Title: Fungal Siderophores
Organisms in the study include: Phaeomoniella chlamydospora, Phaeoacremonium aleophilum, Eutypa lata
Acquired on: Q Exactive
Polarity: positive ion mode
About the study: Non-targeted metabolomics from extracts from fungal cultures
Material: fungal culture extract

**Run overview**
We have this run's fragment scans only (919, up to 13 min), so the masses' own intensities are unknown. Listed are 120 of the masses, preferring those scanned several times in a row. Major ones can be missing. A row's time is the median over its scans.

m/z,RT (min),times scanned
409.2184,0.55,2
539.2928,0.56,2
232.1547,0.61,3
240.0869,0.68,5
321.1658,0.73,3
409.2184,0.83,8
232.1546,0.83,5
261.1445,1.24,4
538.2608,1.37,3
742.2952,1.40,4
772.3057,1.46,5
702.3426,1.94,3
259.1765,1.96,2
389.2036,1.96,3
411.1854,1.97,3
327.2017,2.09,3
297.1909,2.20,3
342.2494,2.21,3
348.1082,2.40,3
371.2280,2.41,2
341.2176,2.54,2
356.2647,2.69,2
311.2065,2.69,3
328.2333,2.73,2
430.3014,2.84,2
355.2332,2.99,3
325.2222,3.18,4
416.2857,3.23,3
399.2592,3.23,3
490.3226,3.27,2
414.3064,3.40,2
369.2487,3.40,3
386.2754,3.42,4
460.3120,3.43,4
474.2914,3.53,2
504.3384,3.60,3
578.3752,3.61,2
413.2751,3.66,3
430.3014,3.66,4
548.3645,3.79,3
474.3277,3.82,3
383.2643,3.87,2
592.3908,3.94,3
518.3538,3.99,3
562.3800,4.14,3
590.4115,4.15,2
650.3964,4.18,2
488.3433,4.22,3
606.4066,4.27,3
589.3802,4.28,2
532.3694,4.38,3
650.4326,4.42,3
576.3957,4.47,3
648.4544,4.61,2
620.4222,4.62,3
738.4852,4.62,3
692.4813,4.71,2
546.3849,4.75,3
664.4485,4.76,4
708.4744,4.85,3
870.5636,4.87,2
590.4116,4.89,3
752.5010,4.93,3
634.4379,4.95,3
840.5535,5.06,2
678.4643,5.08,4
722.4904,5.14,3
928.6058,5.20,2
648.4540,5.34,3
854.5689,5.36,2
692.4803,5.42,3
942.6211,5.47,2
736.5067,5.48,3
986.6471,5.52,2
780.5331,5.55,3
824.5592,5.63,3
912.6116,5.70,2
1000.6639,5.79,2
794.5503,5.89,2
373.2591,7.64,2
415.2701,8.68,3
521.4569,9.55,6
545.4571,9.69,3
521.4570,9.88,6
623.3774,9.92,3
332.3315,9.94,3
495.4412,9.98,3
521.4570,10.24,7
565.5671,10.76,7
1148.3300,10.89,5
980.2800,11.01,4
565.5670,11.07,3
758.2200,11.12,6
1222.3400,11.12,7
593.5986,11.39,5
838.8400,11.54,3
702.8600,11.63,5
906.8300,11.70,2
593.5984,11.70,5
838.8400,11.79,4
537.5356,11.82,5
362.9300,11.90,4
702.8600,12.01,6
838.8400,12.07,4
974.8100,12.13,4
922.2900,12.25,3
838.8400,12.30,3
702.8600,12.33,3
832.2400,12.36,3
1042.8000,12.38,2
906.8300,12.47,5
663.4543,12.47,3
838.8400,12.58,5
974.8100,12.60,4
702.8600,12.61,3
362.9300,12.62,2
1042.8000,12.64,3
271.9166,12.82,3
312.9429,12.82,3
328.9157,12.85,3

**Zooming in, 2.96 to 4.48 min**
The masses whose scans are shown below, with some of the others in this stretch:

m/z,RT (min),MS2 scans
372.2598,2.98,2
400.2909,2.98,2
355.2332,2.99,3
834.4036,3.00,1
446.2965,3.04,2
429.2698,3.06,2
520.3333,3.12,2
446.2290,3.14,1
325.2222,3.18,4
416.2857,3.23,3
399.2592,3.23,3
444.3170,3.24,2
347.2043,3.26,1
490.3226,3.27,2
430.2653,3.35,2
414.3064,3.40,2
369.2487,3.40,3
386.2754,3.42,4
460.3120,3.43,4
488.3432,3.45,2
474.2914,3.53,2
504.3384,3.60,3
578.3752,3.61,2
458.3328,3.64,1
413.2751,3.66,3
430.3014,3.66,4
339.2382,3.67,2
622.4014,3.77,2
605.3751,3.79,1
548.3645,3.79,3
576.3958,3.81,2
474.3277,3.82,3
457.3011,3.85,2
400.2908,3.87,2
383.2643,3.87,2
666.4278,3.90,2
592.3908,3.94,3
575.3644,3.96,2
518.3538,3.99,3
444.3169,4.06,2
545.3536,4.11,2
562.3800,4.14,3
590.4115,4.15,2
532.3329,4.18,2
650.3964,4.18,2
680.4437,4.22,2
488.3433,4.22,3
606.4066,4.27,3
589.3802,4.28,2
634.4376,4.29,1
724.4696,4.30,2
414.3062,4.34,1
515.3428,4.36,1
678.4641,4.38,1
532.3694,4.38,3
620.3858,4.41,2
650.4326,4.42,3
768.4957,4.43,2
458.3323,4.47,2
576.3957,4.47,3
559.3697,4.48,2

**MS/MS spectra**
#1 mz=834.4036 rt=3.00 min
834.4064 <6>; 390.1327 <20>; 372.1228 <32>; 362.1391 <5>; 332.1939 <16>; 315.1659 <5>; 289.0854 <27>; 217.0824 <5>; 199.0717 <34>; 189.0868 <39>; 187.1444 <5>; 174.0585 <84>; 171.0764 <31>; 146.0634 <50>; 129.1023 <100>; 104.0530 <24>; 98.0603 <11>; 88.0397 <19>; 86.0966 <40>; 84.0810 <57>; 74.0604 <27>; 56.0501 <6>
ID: Fragments with one fitting formula: 171.0764 C7H11N2O3+, 129.1023 C6H13N2O+, 98.0603 C5H8NO+, 88.0397 C3H6NO2+, 86.0966 C5H12N+, 84.0810 C5H10N+, 74.0604 C3H8NO+.

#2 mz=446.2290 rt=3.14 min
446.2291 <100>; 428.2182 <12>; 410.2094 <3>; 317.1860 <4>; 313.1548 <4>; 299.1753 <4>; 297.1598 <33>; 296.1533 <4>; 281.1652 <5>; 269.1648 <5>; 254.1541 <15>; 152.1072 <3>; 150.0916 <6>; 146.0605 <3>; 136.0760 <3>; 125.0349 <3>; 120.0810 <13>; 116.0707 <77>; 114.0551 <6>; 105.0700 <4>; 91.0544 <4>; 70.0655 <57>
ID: Best ion formula, uncertain: C23H32N3O6+. Another ion of the same compound would help confirm this.
Assigned peaks: 70.0655 C4H8N+; 91.0544 C7H7+; 105.0700 C8H9+; 114.0551 C5H8NO2+; 116.0707 C5H10NO2+; 120.0810 C8H10N+; 125.0349 C5H5N2O2+; 146.0605 C9H8NO+; 150.0916 C9H12NO+; 152.1072 C9H14NO+; 254.1541 C17H20NO+; 269.1648 C17H21N2O+; 281.1652 C18H21N2O+; 297.1598 C18H21N2O2+; 299.1753 C18H23N2O2+; 313.1548 C18H21N2O3+; 317.1860 C18H25N2O3+; 428.2182 C23H30N3O5+ (loss of H2O); 446.2291 C23H32N3O6+ precursor

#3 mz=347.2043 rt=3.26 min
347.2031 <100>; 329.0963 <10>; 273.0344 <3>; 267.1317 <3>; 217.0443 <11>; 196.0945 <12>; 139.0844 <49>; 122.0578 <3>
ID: Ion formula C15H32NaO7+; adduct and structure open. Another ion of the same compound would help confirm this.

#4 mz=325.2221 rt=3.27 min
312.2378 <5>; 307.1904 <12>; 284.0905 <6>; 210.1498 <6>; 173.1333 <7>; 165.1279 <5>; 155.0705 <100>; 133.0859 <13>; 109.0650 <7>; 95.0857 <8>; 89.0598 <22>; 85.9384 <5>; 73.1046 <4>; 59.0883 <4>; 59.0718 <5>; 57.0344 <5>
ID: C15H33O7+; most likely C15H32O7 as [M+H]+. No structure assigned. Likely class: Organooxygen compounds. A better scan would help confirm this.
Possible structures for C15H32O7 [M+H]+ (probability): OCCCOCCCOCCCOCCOCCOCCO (in silico): 0.06; CCOCCOCCOCCOCCOCCOCCOC: 0.04; COCCOCCCOCCOCCOCCOCCOC (in silico): 0.03; not listed: 0.87
Assigned peaks: 57.0344 C3H5O+; 89.0598 C4H9O2+; 95.0857 C7H11+; 109.0650 C7H9O+; 155.0705 C8H11O3+; 165.1279 C11H17O+; 173.1333 C13H17+

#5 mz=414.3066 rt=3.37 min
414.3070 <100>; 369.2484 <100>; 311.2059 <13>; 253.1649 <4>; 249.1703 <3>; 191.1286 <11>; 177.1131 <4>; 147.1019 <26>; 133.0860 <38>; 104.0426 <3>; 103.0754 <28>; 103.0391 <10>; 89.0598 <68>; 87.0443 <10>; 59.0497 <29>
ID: Best ion formula, uncertain: C19H44NO8+. This spectrum alone may not be enough to confirm it.
Assigned peaks: 59.0497 C3H7O+; 87.0443 C4H7O2+; 89.0598 C4H9O2+; 103.0391 C4H7O3+; 103.0754 C5H11O2+; 147.1019 C7H15O3+; 191.1286 C9H19O4+; 253.1649 C11H25O6+; 311.2059 C14H31O7+; 369.2484 C17H37O8+ (loss of C2H7N); 414.3070 C19H44NO8+ precursor

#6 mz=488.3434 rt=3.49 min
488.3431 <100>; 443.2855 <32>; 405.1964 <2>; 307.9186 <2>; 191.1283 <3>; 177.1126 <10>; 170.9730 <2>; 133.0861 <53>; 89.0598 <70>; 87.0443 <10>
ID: C22H50NO10+; most likely C22H46O10 as [M+NH4]+. No structure assigned. Likely class: Organooxygen compounds.
Assigned peaks: 87.0443 C4H7O2+; 89.0598 C4H9O2+; 191.1283 C9H19O4+; 443.2855 C20H43O10+ (loss of C2H7N); 488.3431 C22H50NO10+ precursor

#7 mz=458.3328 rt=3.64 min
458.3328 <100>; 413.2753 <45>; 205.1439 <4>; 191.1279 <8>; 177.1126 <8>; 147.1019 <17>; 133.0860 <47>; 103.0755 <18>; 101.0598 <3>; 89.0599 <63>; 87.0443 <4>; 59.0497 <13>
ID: C21H48NO9+; most likely C21H44O9 as [M+NH4]+. No structure assigned. Likely class: Organooxygen compounds.
Assigned peaks: 59.0497 C3H7O+; 87.0443 C4H7O2+; 89.0599 C4H9O2+; 101.0598 C5H9O2+; 103.0755 C5H11O2+; 147.1019 C7H15O3+; 191.1279 C9H19O4+; 205.1439 C10H21O4+; 413.2753 C19H41O9+ (loss of C2H7N); 458.3328 C21H48NO9+ precursor

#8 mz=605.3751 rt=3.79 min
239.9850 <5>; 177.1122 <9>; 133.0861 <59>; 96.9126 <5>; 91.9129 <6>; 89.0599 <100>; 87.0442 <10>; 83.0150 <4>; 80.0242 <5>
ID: Best ion formula, uncertain: C27H57O14+. Likely class: Organooxygen compounds.
Assigned peaks: 87.0442 C4H7O2+; 89.0599 C4H9O2+

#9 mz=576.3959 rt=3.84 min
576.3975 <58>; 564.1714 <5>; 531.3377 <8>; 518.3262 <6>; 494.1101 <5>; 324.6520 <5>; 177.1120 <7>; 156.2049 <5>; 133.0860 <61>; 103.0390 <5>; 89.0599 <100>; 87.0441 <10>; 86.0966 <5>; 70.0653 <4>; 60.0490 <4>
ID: C26H58NO12+; most likely C26H54O12 as [M+NH4]+. No structure assigned. Likely class: Organooxygen compounds.
Possible structures for C26H54O12 [M+NH4]+ (probability): CCCCOCCOCCOCCOCCOCCOCCOCCOCCOCCOCCOCCO: 0.20; CC(C)(C)OCCOCCOCCOCCOCCOCCOCCOCCOCCOCCOCCO (in silico): 0.04; not listed: 0.76
Assigned peaks: 87.0441 C4H7O2+; 89.0599 C4H9O2+; 103.0390 C4H7O3+; 531.3377 C24H51O12+ (loss of C2H7N); 576.3975 C26H58NO12+ precursor

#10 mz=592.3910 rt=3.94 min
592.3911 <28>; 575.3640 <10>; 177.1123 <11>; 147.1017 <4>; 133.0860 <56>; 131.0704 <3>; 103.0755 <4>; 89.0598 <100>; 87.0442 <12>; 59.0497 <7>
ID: C26H58NO13+; most likely C26H54O13 as [M+NH4]+. No structure assigned. Likely class: Organooxygen compounds.
Assigned peaks: 59.0497 C3H7O+; 87.0442 C4H7O2+; 89.0598 C4H9O2+; 103.0755 C5H11O2+; 147.1017 C7H15O3+; 575.3640 C26H55O13+ (loss of NH3); 592.3911 C26H58NO13+ precursor

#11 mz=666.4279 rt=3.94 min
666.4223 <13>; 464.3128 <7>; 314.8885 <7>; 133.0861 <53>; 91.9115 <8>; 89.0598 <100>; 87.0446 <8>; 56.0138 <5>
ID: C29H64NO15+; most likely C29H60O15 as [M+NH4]+. No structure assigned. Likely class: Organooxygen compounds.
Possible structures for C29H60O15 [M+NH4]+ (probability): COCCOCCOCCOCCOCCOCCOCCOCCOCCOCCOCCOCCOCCOCCO: 0.16; OCCOCCOCCOCCOCCOCCOCCCOCCOCCOCCOCCOCCOCCOCCO (in silico): 0.06; not listed: 0.78
Assigned peaks: 87.0446 C4H7O2+; 89.0598 C4H9O2+; 666.4223 C29H64NO15+ precursor

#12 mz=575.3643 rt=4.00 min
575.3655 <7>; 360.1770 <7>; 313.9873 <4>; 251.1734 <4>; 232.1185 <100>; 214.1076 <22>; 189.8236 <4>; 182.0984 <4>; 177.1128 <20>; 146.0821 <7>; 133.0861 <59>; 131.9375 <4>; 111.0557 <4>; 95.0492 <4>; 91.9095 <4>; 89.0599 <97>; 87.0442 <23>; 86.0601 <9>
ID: Comes out with scan 10, and the two masses fit one molecule, C26H54O13, as [M+NH4]+ there and [M+H]+ here. So this ion is probably C26H55O13+.
Assigned peaks: 87.0442 C4H7O2+; 89.0599 C4H9O2+; 95.0492 C6H7O+; 575.3655 C26H55O13+ precursor

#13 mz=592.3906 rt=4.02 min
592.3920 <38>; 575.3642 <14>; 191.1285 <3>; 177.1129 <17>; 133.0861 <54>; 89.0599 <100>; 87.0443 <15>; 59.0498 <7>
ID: C26H58NO13+; most likely C26H54O13 as [M+NH4]+. No structure assigned. Likely class: Organooxygen compounds.
Possible structures for C26H54O13 [M+NH4]+ (probability): CCOCCOCCOCCOCCOCCOCCOCCOCCOCCOCCOCCOCCO: 0.16; OCCOCCOCCOCCOCCOCCCCOCCOCCOCCOCCOCCOCCO: 0.09; not listed: 0.75
Assigned peaks: 59.0498 C3H7O+; 87.0443 C4H7O2+; 89.0599 C4H9O2+; 575.3642 C26H55O13+ (loss of NH3); 592.3920 C26H58NO13+ precursor

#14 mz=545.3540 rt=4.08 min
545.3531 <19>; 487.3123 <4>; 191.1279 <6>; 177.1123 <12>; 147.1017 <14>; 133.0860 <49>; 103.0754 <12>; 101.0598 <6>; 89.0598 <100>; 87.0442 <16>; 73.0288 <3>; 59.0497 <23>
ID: C25H53O12+; most likely C25H52O12 as [M+H]+. No structure assigned. Likely class: Organooxygen compounds.
Assigned peaks: 59.0497 C3H7O+; 87.0442 C4H7O2+; 89.0598 C4H9O2+; 101.0598 C5H9O2+; 103.0754 C5H11O2+; 147.1017 C7H15O3+; 191.1279 C9H19O4+; 545.3531 C25H53O12+ precursor

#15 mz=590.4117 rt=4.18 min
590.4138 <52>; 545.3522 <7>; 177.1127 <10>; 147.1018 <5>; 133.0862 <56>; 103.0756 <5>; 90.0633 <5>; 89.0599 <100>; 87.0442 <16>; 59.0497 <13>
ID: C27H60NO12+; most likely C27H56O12 as [M+NH4]+. No structure assigned.
Possible structures for C27H56O12 [M+NH4]+ (probability): CC(CO)OCC(C)OCC(C)OCC(C)OCC(C)OCCOCCOCCOCCOCCOCCO (in silico): 0.13; CCC(C)COCCOCCOCCOCCOCCOCCOCCOCCOCCOCCOCCO: 0.07; CCCCCOCCOCCOCCOCCOCCOCCOCCOCCOCCOCCOCCO: 0.03; not listed: 0.77
Assigned peaks: 59.0497 C3H7O+; 87.0442 C4H7O2+; 89.0599 C4H9O2+; 103.0756 C5H11O2+; 147.1018 C7H15O3+; 545.3522 C25H53O12+ (loss of C2H7N); 590.4138 C27H60NO12+ precursor

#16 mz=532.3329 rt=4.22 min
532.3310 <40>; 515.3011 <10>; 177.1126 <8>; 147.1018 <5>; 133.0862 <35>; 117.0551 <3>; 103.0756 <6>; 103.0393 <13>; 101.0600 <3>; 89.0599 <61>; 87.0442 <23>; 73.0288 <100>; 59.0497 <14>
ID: Best ion formula, uncertain: C23H50NO12+.
Possible structures for C23H46O12 [M+NH4]+ (probability): CCOC(=O)CCOCCOCCOCCOCCOCCOCCOCCOCCOCCO: 0.18; OCCOCCOCCOCCOCCOCCOCCOCCOCCOCCOCC1CO1: 0.17; O=CCCOCCOCCOCCOCCOCCOCCOCCOCCOCCOCCO (in silico): 0.04; not listed: 0.61
Assigned peaks: 59.0497 C3H7O+; 73.0288 C3H5O2+; 87.0442 C4H7O2+; 89.0599 C4H9O2+; 103.0393 C4H7O3+; 103.0756 C5H11O2+; 147.1018 C7H15O3+; 532.3310 C23H50NO12+ precursor

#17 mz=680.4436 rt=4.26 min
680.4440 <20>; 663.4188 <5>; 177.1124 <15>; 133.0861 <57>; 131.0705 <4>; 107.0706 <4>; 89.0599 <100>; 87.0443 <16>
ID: C30H66NO15+; most likely C30H62O15 as [M+NH4]+. No structure assigned.
Possible structures for C30H62O15 [M+NH4]+ (probability): CCOCCOCCOCCOCCOCCOCCOCCOCCOCCOCCOCCOCCOCCOCCO: 0.43; OCCOCCOCCOCCOCCOCCOCCCCOCCOCCOCCOCCOCCOCCOCCO: 0.17; not listed: 0.40
Assigned peaks: 87.0443 C4H7O2+; 89.0599 C4H9O2+; 131.0705 C6H11O3+; 663.4188 C30H63O15+ (loss of NH3); 680.4440 C30H66NO15+ precursor

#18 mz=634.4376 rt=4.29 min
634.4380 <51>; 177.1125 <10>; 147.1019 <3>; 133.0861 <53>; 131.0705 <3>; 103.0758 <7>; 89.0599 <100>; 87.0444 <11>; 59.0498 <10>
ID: C29H64NO13+; most likely C29H60O13 as [M+NH4]+. No structure assigned. Likely class: Organooxygen compounds.
Assigned peaks: 59.0498 C3H7O+; 87.0444 C4H7O2+; 89.0599 C4H9O2+; 103.0758 C5H11O2+; 634.4380 C29H64NO13+ precursor

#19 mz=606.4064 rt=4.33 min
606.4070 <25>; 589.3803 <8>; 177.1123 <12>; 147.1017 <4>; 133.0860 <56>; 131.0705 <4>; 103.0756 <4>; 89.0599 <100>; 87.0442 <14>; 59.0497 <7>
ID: C27H60NO13+; most likely C27H56O13 as [M+NH4]+. No structure assigned. Likely class: Organooxygen compounds.
Assigned peaks: 59.0497 C3H7O+; 87.0442 C4H7O2+; 89.0599 C4H9O2+; 103.0756 C5H11O2+; 147.1017 C7H15O3+; 589.3803 C27H57O13+ (loss of NH3); 606.4070 C27H60NO13+ precursor

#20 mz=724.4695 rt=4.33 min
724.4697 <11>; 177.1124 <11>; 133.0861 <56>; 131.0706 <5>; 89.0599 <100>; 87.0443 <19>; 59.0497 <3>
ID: Best ion formula, uncertain: C32H70NO16+.
Possible structures for C32H66O16 [M+NH4]+ (probability): OCCOCCOCCOCCOCCOCCOCCOCCCCOCCOCCOCCOCCOCCOCCOCCO (in silico): 0.11; CCOCCOCCOCCOCCOCCOCCOCCOCCOCCOCCOCCOCCOCCOCCOCCO: 0.04; not listed: 0.85
Assigned peaks: 87.0443 C4H7O2+; 89.0599 C4H9O2+; 131.0706 C6H11O3+; 724.4697 C32H70NO16+ precursor

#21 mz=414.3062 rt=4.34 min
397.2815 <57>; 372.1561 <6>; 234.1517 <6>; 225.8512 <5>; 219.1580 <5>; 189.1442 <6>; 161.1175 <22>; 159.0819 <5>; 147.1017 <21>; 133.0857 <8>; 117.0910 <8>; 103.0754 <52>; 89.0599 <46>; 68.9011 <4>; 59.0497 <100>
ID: C19H44NO8+; most likely C19H40O8 as [M+NH4]+. No structure assigned. Likely class: Organooxygen compounds.
Assigned peaks: 59.0497 C3H7O+; 89.0599 C4H9O2+; 103.0754 C5H11O2+; 117.0910 C6H13O2+; 147.1017 C7H15O3+; 161.1175 C8H17O3+

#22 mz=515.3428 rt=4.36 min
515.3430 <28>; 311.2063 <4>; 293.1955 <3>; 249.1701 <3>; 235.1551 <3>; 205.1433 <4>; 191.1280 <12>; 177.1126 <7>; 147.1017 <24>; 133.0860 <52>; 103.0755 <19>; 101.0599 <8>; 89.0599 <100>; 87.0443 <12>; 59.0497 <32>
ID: C24H51O11+; most likely C24H50O11 as [M+H]+. No structure assigned. Likely class: Organooxygen compounds.
Assigned peaks: 59.0497 C3H7O+; 87.0443 C4H7O2+; 89.0599 C4H9O2+; 101.0599 C5H9O2+; 103.0755 C5H11O2+; 147.1017 C7H15O3+; 191.1280 C9H19O4+; 515.3430 C24H51O11+ precursor

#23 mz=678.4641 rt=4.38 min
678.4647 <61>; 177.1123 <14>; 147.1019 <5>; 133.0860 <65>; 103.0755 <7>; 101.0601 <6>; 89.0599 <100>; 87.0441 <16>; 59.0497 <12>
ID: C31H68NO14+; most likely C31H64O14 as [M+NH4]+. No structure assigned. Likely class: Organooxygen compounds.
Assigned peaks: 59.0497 C3H7O+; 87.0441 C4H7O2+; 89.0599 C4H9O2+; 101.0601 C5H9O2+; 103.0755 C5H11O2+; 147.1019 C7H15O3+; 678.4647 C31H68NO14+ precursor

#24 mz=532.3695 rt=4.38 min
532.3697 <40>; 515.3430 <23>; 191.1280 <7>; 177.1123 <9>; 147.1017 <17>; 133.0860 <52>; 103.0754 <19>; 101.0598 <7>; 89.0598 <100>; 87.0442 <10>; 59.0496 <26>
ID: Elutes with scan 22, and together they fit one molecule, C24H50O11, as [M+H]+ there and [M+NH4]+ here. That would make the ion C24H54NO11+.
Possible structures for C24H50O11 [M+NH4]+ (probability): COCCOCCOCCOCCOCCOCCOCCOCCOCCOCCOC(C)C: 0.17; not listed: 0.83
Assigned peaks: 59.0496 C3H7O+; 87.0442 C4H7O2+; 89.0598 C4H9O2+; 101.0598 C5H9O2+; 103.0754 C5H11O2+; 147.1017 C7H15O3+; 191.1280 C9H19O4+; 515.3430 C24H51O11+ (loss of NH3); 532.3697 C24H54NO11+ precursor

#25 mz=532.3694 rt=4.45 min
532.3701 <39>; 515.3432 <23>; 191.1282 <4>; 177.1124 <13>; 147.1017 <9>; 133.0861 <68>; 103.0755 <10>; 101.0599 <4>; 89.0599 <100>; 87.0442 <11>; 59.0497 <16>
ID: Comes out with scan 22, and the two masses fit one molecule, C24H50O11, as [M+H]+ there and [M+NH4]+ here. The ion is then C24H54NO11+.
Possible structures for C24H50O11 [M+NH4]+ (probability): COCCOCCOCCOCCOCCOCCOCCOCCOCCOCCOC(C)C: 0.17; not listed: 0.83
Assigned peaks: 59.0497 C3H7O+; 87.0442 C4H7O2+; 89.0599 C4H9O2+; 101.0599 C5H9O2+; 103.0755 C5H11O2+; 147.1017 C7H15O3+; 191.1282 C9H19O4+; 515.3432 C24H51O11+ (loss of NH3); 532.3701 C24H54NO11+ precursor

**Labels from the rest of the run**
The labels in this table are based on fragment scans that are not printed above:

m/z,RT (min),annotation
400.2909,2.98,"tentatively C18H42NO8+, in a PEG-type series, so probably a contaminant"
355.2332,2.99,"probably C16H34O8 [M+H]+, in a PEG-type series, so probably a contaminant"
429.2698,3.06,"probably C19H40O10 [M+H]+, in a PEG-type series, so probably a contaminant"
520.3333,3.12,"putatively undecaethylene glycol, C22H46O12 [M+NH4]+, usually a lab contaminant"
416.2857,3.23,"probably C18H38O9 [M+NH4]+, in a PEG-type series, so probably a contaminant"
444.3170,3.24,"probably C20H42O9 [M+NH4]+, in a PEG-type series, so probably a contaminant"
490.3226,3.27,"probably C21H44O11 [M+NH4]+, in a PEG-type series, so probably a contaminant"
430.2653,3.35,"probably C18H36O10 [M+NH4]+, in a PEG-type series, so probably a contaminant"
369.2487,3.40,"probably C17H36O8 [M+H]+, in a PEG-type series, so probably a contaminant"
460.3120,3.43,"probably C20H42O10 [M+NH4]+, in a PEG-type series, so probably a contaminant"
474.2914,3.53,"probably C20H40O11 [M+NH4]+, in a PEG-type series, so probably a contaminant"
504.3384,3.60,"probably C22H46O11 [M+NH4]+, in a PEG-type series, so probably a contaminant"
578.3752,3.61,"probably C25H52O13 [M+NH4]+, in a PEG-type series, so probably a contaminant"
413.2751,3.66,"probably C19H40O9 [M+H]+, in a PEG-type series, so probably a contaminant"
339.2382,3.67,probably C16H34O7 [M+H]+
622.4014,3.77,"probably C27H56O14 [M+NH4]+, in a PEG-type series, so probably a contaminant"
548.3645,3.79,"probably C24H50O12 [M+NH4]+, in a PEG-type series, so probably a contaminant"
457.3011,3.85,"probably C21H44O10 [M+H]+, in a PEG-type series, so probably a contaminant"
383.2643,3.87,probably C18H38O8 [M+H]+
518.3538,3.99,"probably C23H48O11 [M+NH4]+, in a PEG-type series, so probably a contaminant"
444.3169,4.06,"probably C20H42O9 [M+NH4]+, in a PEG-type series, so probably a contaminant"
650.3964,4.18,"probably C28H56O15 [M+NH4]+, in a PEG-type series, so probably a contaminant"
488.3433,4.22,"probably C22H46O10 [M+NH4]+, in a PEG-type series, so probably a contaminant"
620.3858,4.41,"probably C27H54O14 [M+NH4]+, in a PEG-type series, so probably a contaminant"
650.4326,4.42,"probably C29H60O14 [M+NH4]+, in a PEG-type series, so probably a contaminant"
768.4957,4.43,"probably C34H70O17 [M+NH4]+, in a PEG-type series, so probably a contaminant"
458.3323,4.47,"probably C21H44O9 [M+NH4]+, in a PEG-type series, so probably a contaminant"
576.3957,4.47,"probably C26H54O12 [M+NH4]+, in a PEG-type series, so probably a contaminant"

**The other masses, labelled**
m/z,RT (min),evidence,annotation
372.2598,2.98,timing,"probably [M+NH4]+ of the molecule that gives 355.2332 (C16H34O8), in a PEG-type series, so probably a contaminant"
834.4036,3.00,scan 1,no label
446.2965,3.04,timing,"probably [M+NH4]+ of the molecule that gives 429.2698 (C19H40O10), in a PEG-type series, so probably a contaminant"
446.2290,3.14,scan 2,tentatively C23H32N3O6+
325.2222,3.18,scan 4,"probably C15H32O7 [M+H]+, in a PEG-type series, so probably a contaminant"
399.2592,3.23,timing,"probably [M+H]+ of the molecule that gives 416.2857 (C18H38O9), in a PEG-type series, so probably a contaminant"
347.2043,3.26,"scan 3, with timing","probably [M+Na]+ of the molecule that gives 325.2222 (C15H32O7), in a PEG-type series, so probably a contaminant"
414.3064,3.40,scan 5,"tentatively C19H44NO8+, in a PEG-type series, so probably a contaminant"
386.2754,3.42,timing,"probably [M+NH4]+ of the molecule that gives 369.2487 (C17H36O8), in a PEG-type series, so probably a contaminant"
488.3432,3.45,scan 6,"probably C22H46O10 [M+NH4]+, in a PEG-type series, so probably a contaminant"
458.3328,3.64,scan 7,"probably C21H44O9 [M+NH4]+, in a PEG-type series, so probably a contaminant"
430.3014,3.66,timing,"probably [M+NH4]+ of the molecule that gives 413.2751 (C19H40O9), in a PEG-type series, so probably a contaminant"
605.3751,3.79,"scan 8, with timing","probably [M+H]+ of the molecule that gives 622.4014 (C27H56O14), in a PEG-type series, so probably a contaminant"
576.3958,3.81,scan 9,"probably C26H54O12 [M+NH4]+, in a PEG-type series, so probably a contaminant"
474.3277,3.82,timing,"probably [M+NH4]+ of the molecule that gives 457.3011 (C21H44O10), in a PEG-type series, so probably a contaminant"
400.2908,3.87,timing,probably [M+NH4]+ of the molecule that gives 383.2643 (C18H38O8)
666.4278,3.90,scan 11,"probably C29H60O15 [M+NH4]+, in a PEG-type series, so probably a contaminant"
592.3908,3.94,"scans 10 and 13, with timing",probably [M+NH4]+ of the molecule that gives 575.3644 (C26H54O13)
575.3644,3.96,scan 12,probably C26H54O13 [M+H]+
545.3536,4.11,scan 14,"probably C25H52O12 [M+H]+, in a PEG-type series, so probably a contaminant"
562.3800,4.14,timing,"probably [M+NH4]+ of the molecule that gives 545.3536 (C25H52O12), in a PEG-type series, so probably a contaminant"
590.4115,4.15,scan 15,"probably C27H56O12 [M+NH4]+, in a PEG-type series, so probably a contaminant"
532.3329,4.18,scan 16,"tentatively C23H50NO12+, in a PEG-type series, so probably a contaminant"
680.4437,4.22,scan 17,"probably C30H62O15 [M+NH4]+, in a PEG-type series, so probably a contaminant"
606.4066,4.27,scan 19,"probably C27H56O13 [M+NH4]+, in a PEG-type series, so probably a contaminant"
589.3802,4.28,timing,"probably [M+H]+ of the molecule that gives 606.4066 (C27H56O13), in a PEG-type series, so probably a contaminant"
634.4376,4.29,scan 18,"probably C29H60O13 [M+NH4]+, in a PEG-type series, so probably a contaminant"
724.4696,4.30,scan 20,"tentatively C32H70NO16+, in a PEG-type series, so probably a contaminant"
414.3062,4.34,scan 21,"probably C19H40O8 [M+NH4]+, in a PEG-type series, so probably a contaminant"
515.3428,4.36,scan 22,"probably C24H50O11 [M+H]+, in a PEG-type series, so probably a contaminant"
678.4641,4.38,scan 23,"probably C31H64O14 [M+NH4]+, in a PEG-type series, so probably a contaminant"
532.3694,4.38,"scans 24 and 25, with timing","probably [M+NH4]+ of the molecule that gives 515.3428 (C24H50O11), in a PEG-type series, so probably a contaminant"
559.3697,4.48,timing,"probably [M+H]+ of the molecule that gives 576.3957 (C26H54O12), in a PEG-type series, so probably a contaminant"

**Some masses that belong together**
- At 2.99 min, 2 masses probably come from one molecule, C16H34O8, in a PEG-type series, so probably a contaminant: 355.2332 [M+H]+ and 372.2598 [M+NH4]+.
- At 3.06 min, 2 masses probably come from one molecule, C19H40O10, in a PEG-type series, so probably a contaminant: 429.2698 [M+H]+ and 446.2965 [M+NH4]+.
- At 3.18 min, 2 masses probably come from one molecule, C15H32O7, in a PEG-type series, so probably a contaminant: 325.2222 [M+H]+ and 347.2043 [M+Na]+.
- At 3.23 min, 2 masses probably come from one molecule, C18H38O9, in a PEG-type series, so probably a contaminant: 416.2857 [M+NH4]+ and 399.2592 [M+H]+.
- At 3.40 min, 2 masses probably come from one molecule, C17H36O8, in a PEG-type series, so probably a contaminant: 369.2487 [M+H]+ and 386.2754 [M+NH4]+.
- At 3.66 min, 2 masses probably come from one molecule, C19H40O9, in a PEG-type series, so probably a contaminant: 413.2751 [M+H]+ and 430.3014 [M+NH4]+.
- At 3.77 min, 2 masses probably come from one molecule, C27H56O14, in a PEG-type series, so probably a contaminant: 622.4014 [M+NH4]+ and 605.3751 [M+H]+.
- At 3.85 min, 2 masses probably come from one molecule, C21H44O10, in a PEG-type series, so probably a contaminant: 457.3011 [M+H]+ and 474.3277 [M+NH4]+.
- At 3.87 min, 2 masses probably come from one molecule, C18H38O8: 383.2643 [M+H]+ and 400.2908 [M+NH4]+.
- At 3.96 min, 2 masses probably come from one molecule, C26H54O13: 575.3644 [M+H]+ and 592.3908 [M+NH4]+.
- At 4.11 min, 2 masses probably come from one molecule, C25H52O12, in a PEG-type series, so probably a contaminant: 545.3536 [M+H]+ and 562.3800 [M+NH4]+.
- At 4.27 min, 2 masses probably come from one molecule, C27H56O13, in a PEG-type series, so probably a contaminant: 606.4066 [M+NH4]+ and 589.3802 [M+H]+.
- At 4.36 min, 2 masses probably come from one molecule, C24H50O11, in a PEG-type series, so probably a contaminant: 515.3428 [M+H]+ and 532.3694 [M+NH4]+.
- At 4.47 min, 2 masses probably come from one molecule, C26H54O12, in a PEG-type series, so probably a contaminant: 576.3957 [M+NH4]+ and 559.3697 [M+H]+.